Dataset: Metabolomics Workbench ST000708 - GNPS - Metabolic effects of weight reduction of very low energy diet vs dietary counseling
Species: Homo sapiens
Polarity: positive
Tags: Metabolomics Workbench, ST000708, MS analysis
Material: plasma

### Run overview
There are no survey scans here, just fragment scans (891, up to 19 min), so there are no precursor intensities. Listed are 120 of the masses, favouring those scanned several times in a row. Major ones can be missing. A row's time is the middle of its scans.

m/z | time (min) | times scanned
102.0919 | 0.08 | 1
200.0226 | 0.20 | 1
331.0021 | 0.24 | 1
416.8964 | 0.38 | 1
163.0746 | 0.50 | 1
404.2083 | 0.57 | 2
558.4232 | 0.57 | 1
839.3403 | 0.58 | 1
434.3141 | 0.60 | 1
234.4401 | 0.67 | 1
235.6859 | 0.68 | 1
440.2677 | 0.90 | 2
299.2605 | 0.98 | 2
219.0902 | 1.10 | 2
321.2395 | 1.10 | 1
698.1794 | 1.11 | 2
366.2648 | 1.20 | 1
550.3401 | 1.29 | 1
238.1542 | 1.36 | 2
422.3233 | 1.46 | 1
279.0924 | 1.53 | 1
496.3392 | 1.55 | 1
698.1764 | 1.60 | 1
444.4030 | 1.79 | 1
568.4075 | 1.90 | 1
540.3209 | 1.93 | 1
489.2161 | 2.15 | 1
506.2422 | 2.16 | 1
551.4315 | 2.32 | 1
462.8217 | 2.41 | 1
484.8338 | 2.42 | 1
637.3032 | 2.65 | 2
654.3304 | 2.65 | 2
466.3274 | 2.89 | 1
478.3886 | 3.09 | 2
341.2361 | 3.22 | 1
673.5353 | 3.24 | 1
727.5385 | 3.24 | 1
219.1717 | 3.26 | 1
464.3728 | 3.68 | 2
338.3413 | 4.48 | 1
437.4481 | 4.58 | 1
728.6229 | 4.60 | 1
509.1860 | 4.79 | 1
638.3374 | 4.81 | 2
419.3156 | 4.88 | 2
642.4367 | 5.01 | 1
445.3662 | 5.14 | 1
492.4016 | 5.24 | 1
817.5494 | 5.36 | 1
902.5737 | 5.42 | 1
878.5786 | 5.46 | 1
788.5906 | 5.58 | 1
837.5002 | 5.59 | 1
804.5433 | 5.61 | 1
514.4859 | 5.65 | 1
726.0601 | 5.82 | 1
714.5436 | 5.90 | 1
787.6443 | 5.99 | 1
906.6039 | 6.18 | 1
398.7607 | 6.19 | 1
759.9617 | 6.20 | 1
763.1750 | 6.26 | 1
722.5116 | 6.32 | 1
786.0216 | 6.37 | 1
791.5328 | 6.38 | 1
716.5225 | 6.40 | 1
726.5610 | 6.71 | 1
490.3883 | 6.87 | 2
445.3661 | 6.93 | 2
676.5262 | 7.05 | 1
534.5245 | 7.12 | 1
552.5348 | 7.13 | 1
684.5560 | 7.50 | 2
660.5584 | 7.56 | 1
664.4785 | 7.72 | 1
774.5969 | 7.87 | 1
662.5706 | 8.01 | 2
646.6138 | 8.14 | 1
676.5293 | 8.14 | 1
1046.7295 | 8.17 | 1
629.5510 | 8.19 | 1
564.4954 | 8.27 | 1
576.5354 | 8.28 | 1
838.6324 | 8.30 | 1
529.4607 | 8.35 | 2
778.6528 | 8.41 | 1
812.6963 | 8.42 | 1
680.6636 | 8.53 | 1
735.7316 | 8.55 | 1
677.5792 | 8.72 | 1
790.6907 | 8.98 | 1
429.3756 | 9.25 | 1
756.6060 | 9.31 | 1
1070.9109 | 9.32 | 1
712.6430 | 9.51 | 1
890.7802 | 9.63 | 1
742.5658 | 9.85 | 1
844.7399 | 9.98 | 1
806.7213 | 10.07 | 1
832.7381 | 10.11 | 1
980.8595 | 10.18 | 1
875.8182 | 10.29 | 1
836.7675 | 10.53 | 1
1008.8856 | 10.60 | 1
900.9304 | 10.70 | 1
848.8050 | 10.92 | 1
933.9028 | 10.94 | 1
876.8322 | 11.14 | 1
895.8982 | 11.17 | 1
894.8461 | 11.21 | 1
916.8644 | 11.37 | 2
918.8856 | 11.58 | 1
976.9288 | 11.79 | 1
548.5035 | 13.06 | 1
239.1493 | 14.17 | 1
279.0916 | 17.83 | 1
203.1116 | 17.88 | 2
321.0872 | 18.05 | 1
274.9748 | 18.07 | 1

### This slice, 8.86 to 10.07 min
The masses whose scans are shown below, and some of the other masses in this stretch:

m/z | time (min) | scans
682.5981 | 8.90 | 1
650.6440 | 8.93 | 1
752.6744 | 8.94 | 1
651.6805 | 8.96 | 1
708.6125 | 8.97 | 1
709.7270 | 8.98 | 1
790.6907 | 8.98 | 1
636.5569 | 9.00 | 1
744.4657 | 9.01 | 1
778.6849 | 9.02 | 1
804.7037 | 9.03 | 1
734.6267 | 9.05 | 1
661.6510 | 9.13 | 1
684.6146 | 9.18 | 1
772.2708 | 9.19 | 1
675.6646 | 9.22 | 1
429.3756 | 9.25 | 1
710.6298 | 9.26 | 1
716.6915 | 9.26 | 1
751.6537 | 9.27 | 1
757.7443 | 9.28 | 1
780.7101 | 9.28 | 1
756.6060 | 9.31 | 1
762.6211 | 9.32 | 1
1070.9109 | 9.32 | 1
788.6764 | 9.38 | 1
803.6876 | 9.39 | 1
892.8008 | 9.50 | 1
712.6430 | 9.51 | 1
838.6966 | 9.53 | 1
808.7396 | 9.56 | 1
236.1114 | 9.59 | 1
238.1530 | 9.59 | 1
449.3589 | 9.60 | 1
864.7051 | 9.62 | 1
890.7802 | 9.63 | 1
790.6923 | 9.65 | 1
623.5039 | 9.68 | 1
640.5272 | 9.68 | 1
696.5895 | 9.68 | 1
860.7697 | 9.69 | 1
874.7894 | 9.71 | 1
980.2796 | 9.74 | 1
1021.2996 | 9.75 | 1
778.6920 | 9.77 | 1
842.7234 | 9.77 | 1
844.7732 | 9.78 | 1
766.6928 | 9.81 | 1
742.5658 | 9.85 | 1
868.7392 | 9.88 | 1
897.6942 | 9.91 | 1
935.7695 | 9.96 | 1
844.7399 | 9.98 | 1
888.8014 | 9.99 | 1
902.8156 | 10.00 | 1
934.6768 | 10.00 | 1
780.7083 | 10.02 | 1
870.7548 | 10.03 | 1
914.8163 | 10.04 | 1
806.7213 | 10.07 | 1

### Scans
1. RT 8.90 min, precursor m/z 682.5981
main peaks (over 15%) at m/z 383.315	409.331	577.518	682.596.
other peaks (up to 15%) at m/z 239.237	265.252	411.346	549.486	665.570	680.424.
Lipid: TG 38:1 (C41H76O6, [M+NH4]+).
Peak formulas, by exact mass:
  383.315: C23H43O4+
  409.331: C25H45O4+
  411.346: C25H47O4+
  549.486: C35H65O4+ (C6H15NO2 lost)
  577.518: C37H69O4+ (C4H11NO2 lost)
  682.596: C41H80NO6+ (precursor)

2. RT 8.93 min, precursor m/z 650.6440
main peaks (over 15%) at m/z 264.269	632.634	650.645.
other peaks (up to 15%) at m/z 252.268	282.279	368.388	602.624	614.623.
Lipid: Cer 18:1;O2/24:0 (C42H83NO3, [M+H]+).
Peak formulas, by exact mass:
  252.268: C17H34N+
  264.269: C18H34N+
  282.279: C18H36NO+
  614.623: C42H80NO+ (2 H2O lost)
  632.634: C42H82NO2+ (H2O lost)
  650.645: C42H84NO3+ (precursor)

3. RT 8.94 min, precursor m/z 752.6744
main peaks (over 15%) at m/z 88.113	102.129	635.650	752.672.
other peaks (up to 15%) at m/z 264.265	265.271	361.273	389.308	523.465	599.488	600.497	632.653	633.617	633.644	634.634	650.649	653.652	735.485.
Ion formula C46H90NO6+; adduct and structure open. A better scan would help confirm this.

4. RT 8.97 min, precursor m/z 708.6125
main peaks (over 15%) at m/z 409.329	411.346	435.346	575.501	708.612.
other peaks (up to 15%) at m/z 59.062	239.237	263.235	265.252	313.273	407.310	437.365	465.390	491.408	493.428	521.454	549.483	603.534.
Lipid: TG 40:2 (C43H78O6, [M+NH4]+).
Peak formulas, by exact mass:
  409.329: C25H45O4+
  411.346: C25H47O4+
  435.346: C27H47O4+
  521.454: C33H61O4+ (C10H21NO2 lost)
  575.501: C37H67O4+ (C6H15NO2 lost)
  603.534: C39H71O4+ (C4H11NO2 lost)
  708.612: C43H82NO6+ (precursor)

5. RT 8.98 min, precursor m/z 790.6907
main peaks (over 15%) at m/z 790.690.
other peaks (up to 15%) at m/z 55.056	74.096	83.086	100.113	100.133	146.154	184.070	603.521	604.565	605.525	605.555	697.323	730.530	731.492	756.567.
By mass alone: 146.154 C8H20NO+, 83.086 C6H11+, 74.096 C4H12N+. Formula: undetermined. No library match.

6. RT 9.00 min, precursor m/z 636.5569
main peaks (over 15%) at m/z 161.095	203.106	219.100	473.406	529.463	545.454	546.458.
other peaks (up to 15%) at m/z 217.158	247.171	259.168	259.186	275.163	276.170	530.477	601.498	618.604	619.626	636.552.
Ion formula probably C39H74NO5+. Much of the strong signal is not assigned to this ion.

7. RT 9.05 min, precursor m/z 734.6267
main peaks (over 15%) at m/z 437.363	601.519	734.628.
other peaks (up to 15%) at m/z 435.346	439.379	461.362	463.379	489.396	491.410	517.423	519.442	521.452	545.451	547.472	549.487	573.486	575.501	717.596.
triacylglycerol; TG 42:3; C45H80O6; [M+NH4]+.
Peak formulas, by exact mass:
  435.346: C27H47O4+
  437.363: C27H49O4+
  439.379: C27H51O4+
  461.362: C29H49O4+
  463.379: C29H51O4+
  491.410: C31H55O4+
  517.423: C33H57O4+
  519.442: C33H59O4+
  547.472: C35H63O4+ (C10H21NO2 lost)
  549.487: C35H65O4+ (C10H19NO2 lost)
  573.486: C37H65O4+ (C8H19NO2 lost)
  575.501: C37H67O4+ (C8H17NO2 lost)
  601.519: C39H69O4+ (C6H15NO2 lost)
  734.628: C45H84NO6+ (precursor)

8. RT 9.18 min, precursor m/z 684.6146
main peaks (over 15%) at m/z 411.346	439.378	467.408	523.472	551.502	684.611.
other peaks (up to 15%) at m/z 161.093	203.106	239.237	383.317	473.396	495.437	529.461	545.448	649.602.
[M+NH4]+ of TG 38:0, C41H78O6 (rule-based lipid annotation).
Peak formulas, by exact mass:
  383.317: C23H43O4+
  411.346: C25H47O4+
  439.378: C27H51O4+
  467.408: C29H55O4+
  495.437: C31H59O4+ (C10H23NO2 lost)
  523.472: C33H63O4+ (C8H19NO2 lost)
  551.502: C35H67O4+ (C6H15NO2 lost)
  684.611: C41H82NO6+ (precursor)

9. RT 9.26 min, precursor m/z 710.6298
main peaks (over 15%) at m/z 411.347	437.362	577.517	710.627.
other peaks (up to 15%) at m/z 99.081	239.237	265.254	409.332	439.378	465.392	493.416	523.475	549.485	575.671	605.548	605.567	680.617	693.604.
Lipid: TG 40:1 (C43H80O6, [M+NH4]+).
Peak formulas, by exact mass:
  409.332: C25H45O4+
  411.347: C25H47O4+
  437.362: C27H49O4+
  549.485: C35H65O4+ (C8H19NO2 lost)
  577.517: C37H69O4+ (C6H15NO2 lost)
  710.627: C43H84NO6+ (precursor)

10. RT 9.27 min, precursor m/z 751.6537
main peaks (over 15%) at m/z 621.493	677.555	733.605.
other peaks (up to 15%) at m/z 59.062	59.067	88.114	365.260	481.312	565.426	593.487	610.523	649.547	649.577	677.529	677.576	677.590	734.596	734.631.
Ion formula probably C45H87N2O6+. Another ion of the same compound would help confirm this.

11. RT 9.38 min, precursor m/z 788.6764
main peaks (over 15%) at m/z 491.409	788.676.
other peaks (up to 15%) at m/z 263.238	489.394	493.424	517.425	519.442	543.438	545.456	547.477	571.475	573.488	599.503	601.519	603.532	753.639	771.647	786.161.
Level 3: TG 46:4 | C49H86O6 | [M+NH4]+.
Peak formulas, by exact mass:
  489.394: C31H53O4+
  491.409: C31H55O4+
  493.424: C31H57O4+
  517.425: C33H57O4+
  519.442: C33H59O4+
  545.456: C35H61O4+
  573.488: C37H65O4+
  599.503: C39H67O4+ (C10H23NO2 lost)
  601.519: C39H69O4+ (C10H21NO2 lost)
  753.639: C49H85O5+ (H2O + NH3 lost)
  771.647: C49H87O6+ (NH3 lost)
  788.676: C49H90NO6+ (precursor)

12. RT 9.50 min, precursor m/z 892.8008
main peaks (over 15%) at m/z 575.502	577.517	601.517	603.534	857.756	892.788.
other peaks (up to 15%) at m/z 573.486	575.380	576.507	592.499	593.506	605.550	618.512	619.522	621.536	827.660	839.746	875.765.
C55H106NO7+; most likely C55H102O7 as [M+NH4]+. No structure assigned. Likely class: Glycerolipids.
Peak formulas, by exact mass:
  575.502: C37H67O4+
  577.517: C37H69O4+
  603.534: C39H71O4+
  839.746: C55H99O5+ (2 H2O + NH3 lost)
  857.756: C55H101O6+ (H2O + NH3 lost)
  875.765: C55H103O7+ (NH3 lost)
  892.788: C55H106NO7+ (precursor)

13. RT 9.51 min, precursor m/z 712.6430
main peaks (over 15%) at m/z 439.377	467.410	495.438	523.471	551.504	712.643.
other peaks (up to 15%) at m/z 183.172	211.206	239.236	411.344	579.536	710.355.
triacylglycerol; TG 40:0; C43H82O6; [M+NH4]+.
Peak formulas, by exact mass:
  411.344: C25H47O4+
  439.377: C27H51O4+
  467.410: C29H55O4+
  495.438: C31H59O4+
  523.471: C33H63O4+ (C10H23NO2 lost)
  551.504: C35H67O4+ (C8H19NO2 lost)
  712.643: C43H86NO6+ (precursor)

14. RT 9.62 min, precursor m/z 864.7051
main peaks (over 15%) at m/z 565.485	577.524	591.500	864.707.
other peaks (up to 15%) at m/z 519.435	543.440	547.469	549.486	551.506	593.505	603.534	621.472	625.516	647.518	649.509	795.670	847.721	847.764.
Ion formula C55H94NO6+; adduct and structure open.
Peak formulas, by exact mass:
  543.440: C35H59O4+
  547.469: C35H63O4+
  549.486: C35H65O4+
  565.485: C38H63NO2+•
  577.524: C40H67NO+•
  603.534: C39H71O4+
  625.516: C41H69O4+
  649.509: C42H67NO4+•
  795.670: C51H89NO5+•
  864.707: C55H94NO6+ (precursor)

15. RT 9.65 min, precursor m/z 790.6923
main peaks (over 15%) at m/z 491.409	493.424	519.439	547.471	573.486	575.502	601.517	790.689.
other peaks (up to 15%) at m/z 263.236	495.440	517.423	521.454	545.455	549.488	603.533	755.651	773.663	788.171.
Level 3: TG 46:3 | C49H88O6 | [M+NH4]+.
Peak formulas, by exact mass:
  491.409: C31H55O4+
  493.424: C31H57O4+
  495.440: C31H59O4+
  517.423: C33H57O4+
  519.439: C33H59O4+
  521.454: C33H61O4+
  545.455: C35H61O4+
  547.471: C35H63O4+
  573.486: C37H65O4+
  575.502: C37H67O4+
  601.517: C39H69O4+ (C10H23NO2 lost)
  603.533: C39H71O4+ (C10H21NO2 lost)
  773.663: C49H89O6+ (NH3 lost)
  790.689: C49H92NO6+ (precursor)

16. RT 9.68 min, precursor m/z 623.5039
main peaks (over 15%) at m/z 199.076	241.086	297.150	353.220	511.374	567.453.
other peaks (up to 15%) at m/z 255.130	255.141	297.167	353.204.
Ion formula C41H67O4+; adduct and structure open. Another ion of the same compound would help confirm this.

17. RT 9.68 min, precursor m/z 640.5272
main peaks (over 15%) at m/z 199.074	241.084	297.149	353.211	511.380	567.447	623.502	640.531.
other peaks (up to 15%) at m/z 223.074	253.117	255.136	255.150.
C41H70NO4+; most likely C41H66O4 as [M+NH4]+. No structure assigned.
Peak formulas, by exact mass:
  199.074: C13H11O2+
  241.084: C15H13O3+
  297.149: C19H21O3+
  511.380: C33H51O4+ (C8H19N lost)
  623.502: C41H67O4+ (NH3 lost)
  640.531: C41H70NO4+ (precursor)

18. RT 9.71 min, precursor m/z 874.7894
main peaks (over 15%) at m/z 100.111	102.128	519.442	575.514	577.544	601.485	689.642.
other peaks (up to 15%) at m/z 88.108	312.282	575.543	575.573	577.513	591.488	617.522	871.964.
By mass alone: 102.128 C6H16N+, 100.111 C6H14N+. Formula: undetermined. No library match.

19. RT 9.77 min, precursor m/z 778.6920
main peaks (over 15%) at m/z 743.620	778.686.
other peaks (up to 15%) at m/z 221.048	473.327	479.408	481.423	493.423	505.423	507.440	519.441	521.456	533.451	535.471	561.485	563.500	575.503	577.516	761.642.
[M+NH4]+ of TG 45:2, C48H88O6 (rule-based lipid annotation).
Peak formulas, by exact mass:
  479.408: C30H55O4+
  481.423: C30H57O4+
  493.423: C31H57O4+
  505.423: C32H57O4+
  507.440: C32H59O4+
  519.441: C33H59O4+
  521.456: C33H61O4+
  535.471: C34H63O4+
  561.485: C36H65O4+
  563.500: C36H67O4+
  575.503: C37H67O4+
  577.516: C37H69O4+
  778.686: C48H92NO6+ (precursor)

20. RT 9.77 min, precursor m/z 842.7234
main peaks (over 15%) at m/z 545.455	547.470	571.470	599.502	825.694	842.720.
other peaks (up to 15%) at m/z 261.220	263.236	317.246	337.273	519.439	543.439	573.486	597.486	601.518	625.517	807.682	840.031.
Lipid: TG 50:5 (C53H92O6, [M+NH4]+).
Peak formulas, by exact mass:
  261.220: C18H29O+
  519.439: C33H59O4+
  543.439: C35H59O4+
  545.455: C35H61O4+
  547.470: C35H63O4+
  571.470: C37H63O4+
  573.486: C37H65O4+
  597.486: C39H65O4+
  599.502: C39H67O4+
  807.682: C53H91O5+ (H2O + NH3 lost)
  825.694: C53H93O6+ (NH3 lost)
  842.720: C53H96NO6+ (precursor)

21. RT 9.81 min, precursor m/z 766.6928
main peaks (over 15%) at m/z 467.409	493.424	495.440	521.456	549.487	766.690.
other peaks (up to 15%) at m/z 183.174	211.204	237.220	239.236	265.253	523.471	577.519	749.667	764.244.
[M+NH4]+ of TG 44:1, C47H88O6 (rule-based lipid annotation).
Peak formulas, by exact mass:
  467.409: C29H55O4+
  493.424: C31H57O4+
  495.440: C31H59O4+
  521.456: C33H61O4+
  523.471: C33H63O4+
  549.487: C35H65O4+
  577.519: C37H69O4+ (C10H23NO2 lost)
  766.690: C47H92NO6+ (precursor)

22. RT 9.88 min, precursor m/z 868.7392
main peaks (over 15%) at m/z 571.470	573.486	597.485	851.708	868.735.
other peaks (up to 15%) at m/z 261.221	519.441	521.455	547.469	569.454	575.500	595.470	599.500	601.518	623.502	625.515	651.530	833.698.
[M+NH4]+ of TG 52:6, C55H94O6 (rule-based lipid annotation).
Peak formulas, by exact mass:
  261.221: C18H29O+
  521.455: C33H61O4+
  547.469: C35H63O4+
  569.454: C37H61O4+
  571.470: C37H63O4+
  573.486: C37H65O4+
  575.500: C37H67O4+
  595.470: C39H63O4+
  597.485: C39H65O4+
  599.500: C39H67O4+
  601.518: C39H69O4+
  623.502: C41H67O4+
  625.515: C41H69O4+
  833.698: C55H93O5+ (H2O + NH3 lost)
  851.708: C55H95O6+ (NH3 lost)
  868.735: C55H98NO6+ (precursor)

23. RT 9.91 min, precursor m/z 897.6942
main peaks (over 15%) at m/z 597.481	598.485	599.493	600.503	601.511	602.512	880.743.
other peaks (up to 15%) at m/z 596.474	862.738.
Ion formula C57H94NaO6+; adduct and structure open. Another ion of the same compound would help confirm this.

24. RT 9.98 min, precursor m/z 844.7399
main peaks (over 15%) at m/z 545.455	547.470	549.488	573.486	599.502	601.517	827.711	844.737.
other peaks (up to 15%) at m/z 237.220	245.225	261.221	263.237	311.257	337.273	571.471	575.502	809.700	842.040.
triacylglycerol; TG 50:4; C53H94O6; [M+NH4]+.
Peak formulas, by exact mass:
  263.237: C18H31O+
  545.455: C35H61O4+
  547.470: C35H63O4+
  549.488: C35H65O4+
  571.471: C37H63O4+
  573.486: C37H65O4+
  575.502: C37H67O4+
  599.502: C39H67O4+
  601.517: C39H69O4+
  809.700: C53H93O5+ (H2O + NH3 lost)
  827.711: C53H95O6+ (NH3 lost)
  844.737: C53H98NO6+ (precursor)

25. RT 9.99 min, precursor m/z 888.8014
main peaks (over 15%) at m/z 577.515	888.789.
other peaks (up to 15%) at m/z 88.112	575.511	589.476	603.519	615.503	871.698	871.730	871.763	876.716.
Ion formula C56H106NO6+; adduct and structure open.
Peak formulas, by exact mass:
  577.515: C37H69O4+

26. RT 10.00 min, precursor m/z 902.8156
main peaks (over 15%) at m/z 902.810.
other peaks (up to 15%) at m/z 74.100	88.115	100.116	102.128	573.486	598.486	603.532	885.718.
Ion formula C57H108NO6+; adduct and structure open.
Peak formulas, by exact mass:
  573.486: C37H65O4+
  603.532: C39H71O4+
  902.810: C57H108NO6+ (precursor)

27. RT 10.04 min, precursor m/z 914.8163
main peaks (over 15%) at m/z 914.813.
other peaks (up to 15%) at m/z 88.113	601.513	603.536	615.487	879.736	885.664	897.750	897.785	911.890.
Ion formula C58H108NO6+; adduct and structure open.
Peak formulas, by exact mass:
  603.536: C39H71O4+
  914.813: C58H108NO6+ (precursor)

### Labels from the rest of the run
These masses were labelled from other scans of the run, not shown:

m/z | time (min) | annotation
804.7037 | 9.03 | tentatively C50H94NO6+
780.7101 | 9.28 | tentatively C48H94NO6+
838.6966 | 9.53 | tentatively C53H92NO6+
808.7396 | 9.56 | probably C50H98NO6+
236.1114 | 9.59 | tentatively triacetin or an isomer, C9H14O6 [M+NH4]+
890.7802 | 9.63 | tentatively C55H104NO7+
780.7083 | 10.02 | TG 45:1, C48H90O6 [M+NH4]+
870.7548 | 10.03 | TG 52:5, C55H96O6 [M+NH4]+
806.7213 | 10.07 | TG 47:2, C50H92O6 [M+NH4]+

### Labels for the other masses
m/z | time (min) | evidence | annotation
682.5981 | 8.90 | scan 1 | TG 38:1, C41H76O6 [M+NH4]+
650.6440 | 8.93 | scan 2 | Cer 18:1;O2/24:0, C42H83NO3 [M+H]+
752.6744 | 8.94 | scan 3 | probably C46H90NO6+
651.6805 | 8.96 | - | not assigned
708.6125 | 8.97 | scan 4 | TG 40:2, C43H78O6 [M+NH4]+
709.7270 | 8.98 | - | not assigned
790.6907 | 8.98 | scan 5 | not assigned
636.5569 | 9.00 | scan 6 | tentatively C39H74NO5+ (the spectrum may be mixed)
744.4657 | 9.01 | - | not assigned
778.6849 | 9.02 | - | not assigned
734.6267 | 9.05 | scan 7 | TG 42:3, C45H80O6 [M+NH4]+
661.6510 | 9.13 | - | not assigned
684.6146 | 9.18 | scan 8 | TG 38:0, C41H78O6 [M+NH4]+
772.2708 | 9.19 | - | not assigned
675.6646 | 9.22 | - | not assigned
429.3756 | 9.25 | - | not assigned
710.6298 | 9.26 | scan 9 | TG 40:1, C43H80O6 [M+NH4]+
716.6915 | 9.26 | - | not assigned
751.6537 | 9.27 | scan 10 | tentatively C45H87N2O6+
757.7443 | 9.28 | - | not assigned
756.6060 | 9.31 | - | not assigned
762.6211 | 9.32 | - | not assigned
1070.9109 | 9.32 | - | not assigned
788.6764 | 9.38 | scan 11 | TG 46:4, C49H86O6 [M+NH4]+
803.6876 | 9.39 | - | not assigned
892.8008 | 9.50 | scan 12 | probably C55H102O7 [M+NH4]+
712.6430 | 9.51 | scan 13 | TG 40:0, C43H82O6 [M+NH4]+
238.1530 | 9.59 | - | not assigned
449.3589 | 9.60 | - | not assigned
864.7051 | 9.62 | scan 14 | C55H94NO6+
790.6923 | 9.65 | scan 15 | TG 46:3, C49H88O6 [M+NH4]+
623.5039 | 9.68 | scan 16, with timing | probably [M+H]+ of the molecule that gives 640.5272 (C41H66O4)
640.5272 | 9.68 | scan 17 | probably C41H66O4 [M+NH4]+
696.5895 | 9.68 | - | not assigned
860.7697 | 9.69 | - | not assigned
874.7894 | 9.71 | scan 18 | not assigned
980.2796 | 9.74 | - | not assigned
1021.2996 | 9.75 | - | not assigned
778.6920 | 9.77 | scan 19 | TG 45:2, C48H88O6 [M+NH4]+
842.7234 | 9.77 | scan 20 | TG 50:5, C53H92O6 [M+NH4]+
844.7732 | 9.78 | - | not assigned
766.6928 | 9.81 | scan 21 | TG 44:1, C47H88O6 [M+NH4]+
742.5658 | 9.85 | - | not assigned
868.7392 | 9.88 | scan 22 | TG 52:6, C55H94O6 [M+NH4]+
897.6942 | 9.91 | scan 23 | probably C57H94NaO6+
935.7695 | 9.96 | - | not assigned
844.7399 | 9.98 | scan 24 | TG 50:4, C53H94O6 [M+NH4]+
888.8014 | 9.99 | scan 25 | C56H106NO6+
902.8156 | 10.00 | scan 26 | C57H108NO6+
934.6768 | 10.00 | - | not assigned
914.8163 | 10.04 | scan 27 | C58H108NO6+

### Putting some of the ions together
- At 9.68 min, 2 masses probably come from one molecule, C41H66O4: 640.5272 [M+NH4]+ and 623.5039 [M+H]+.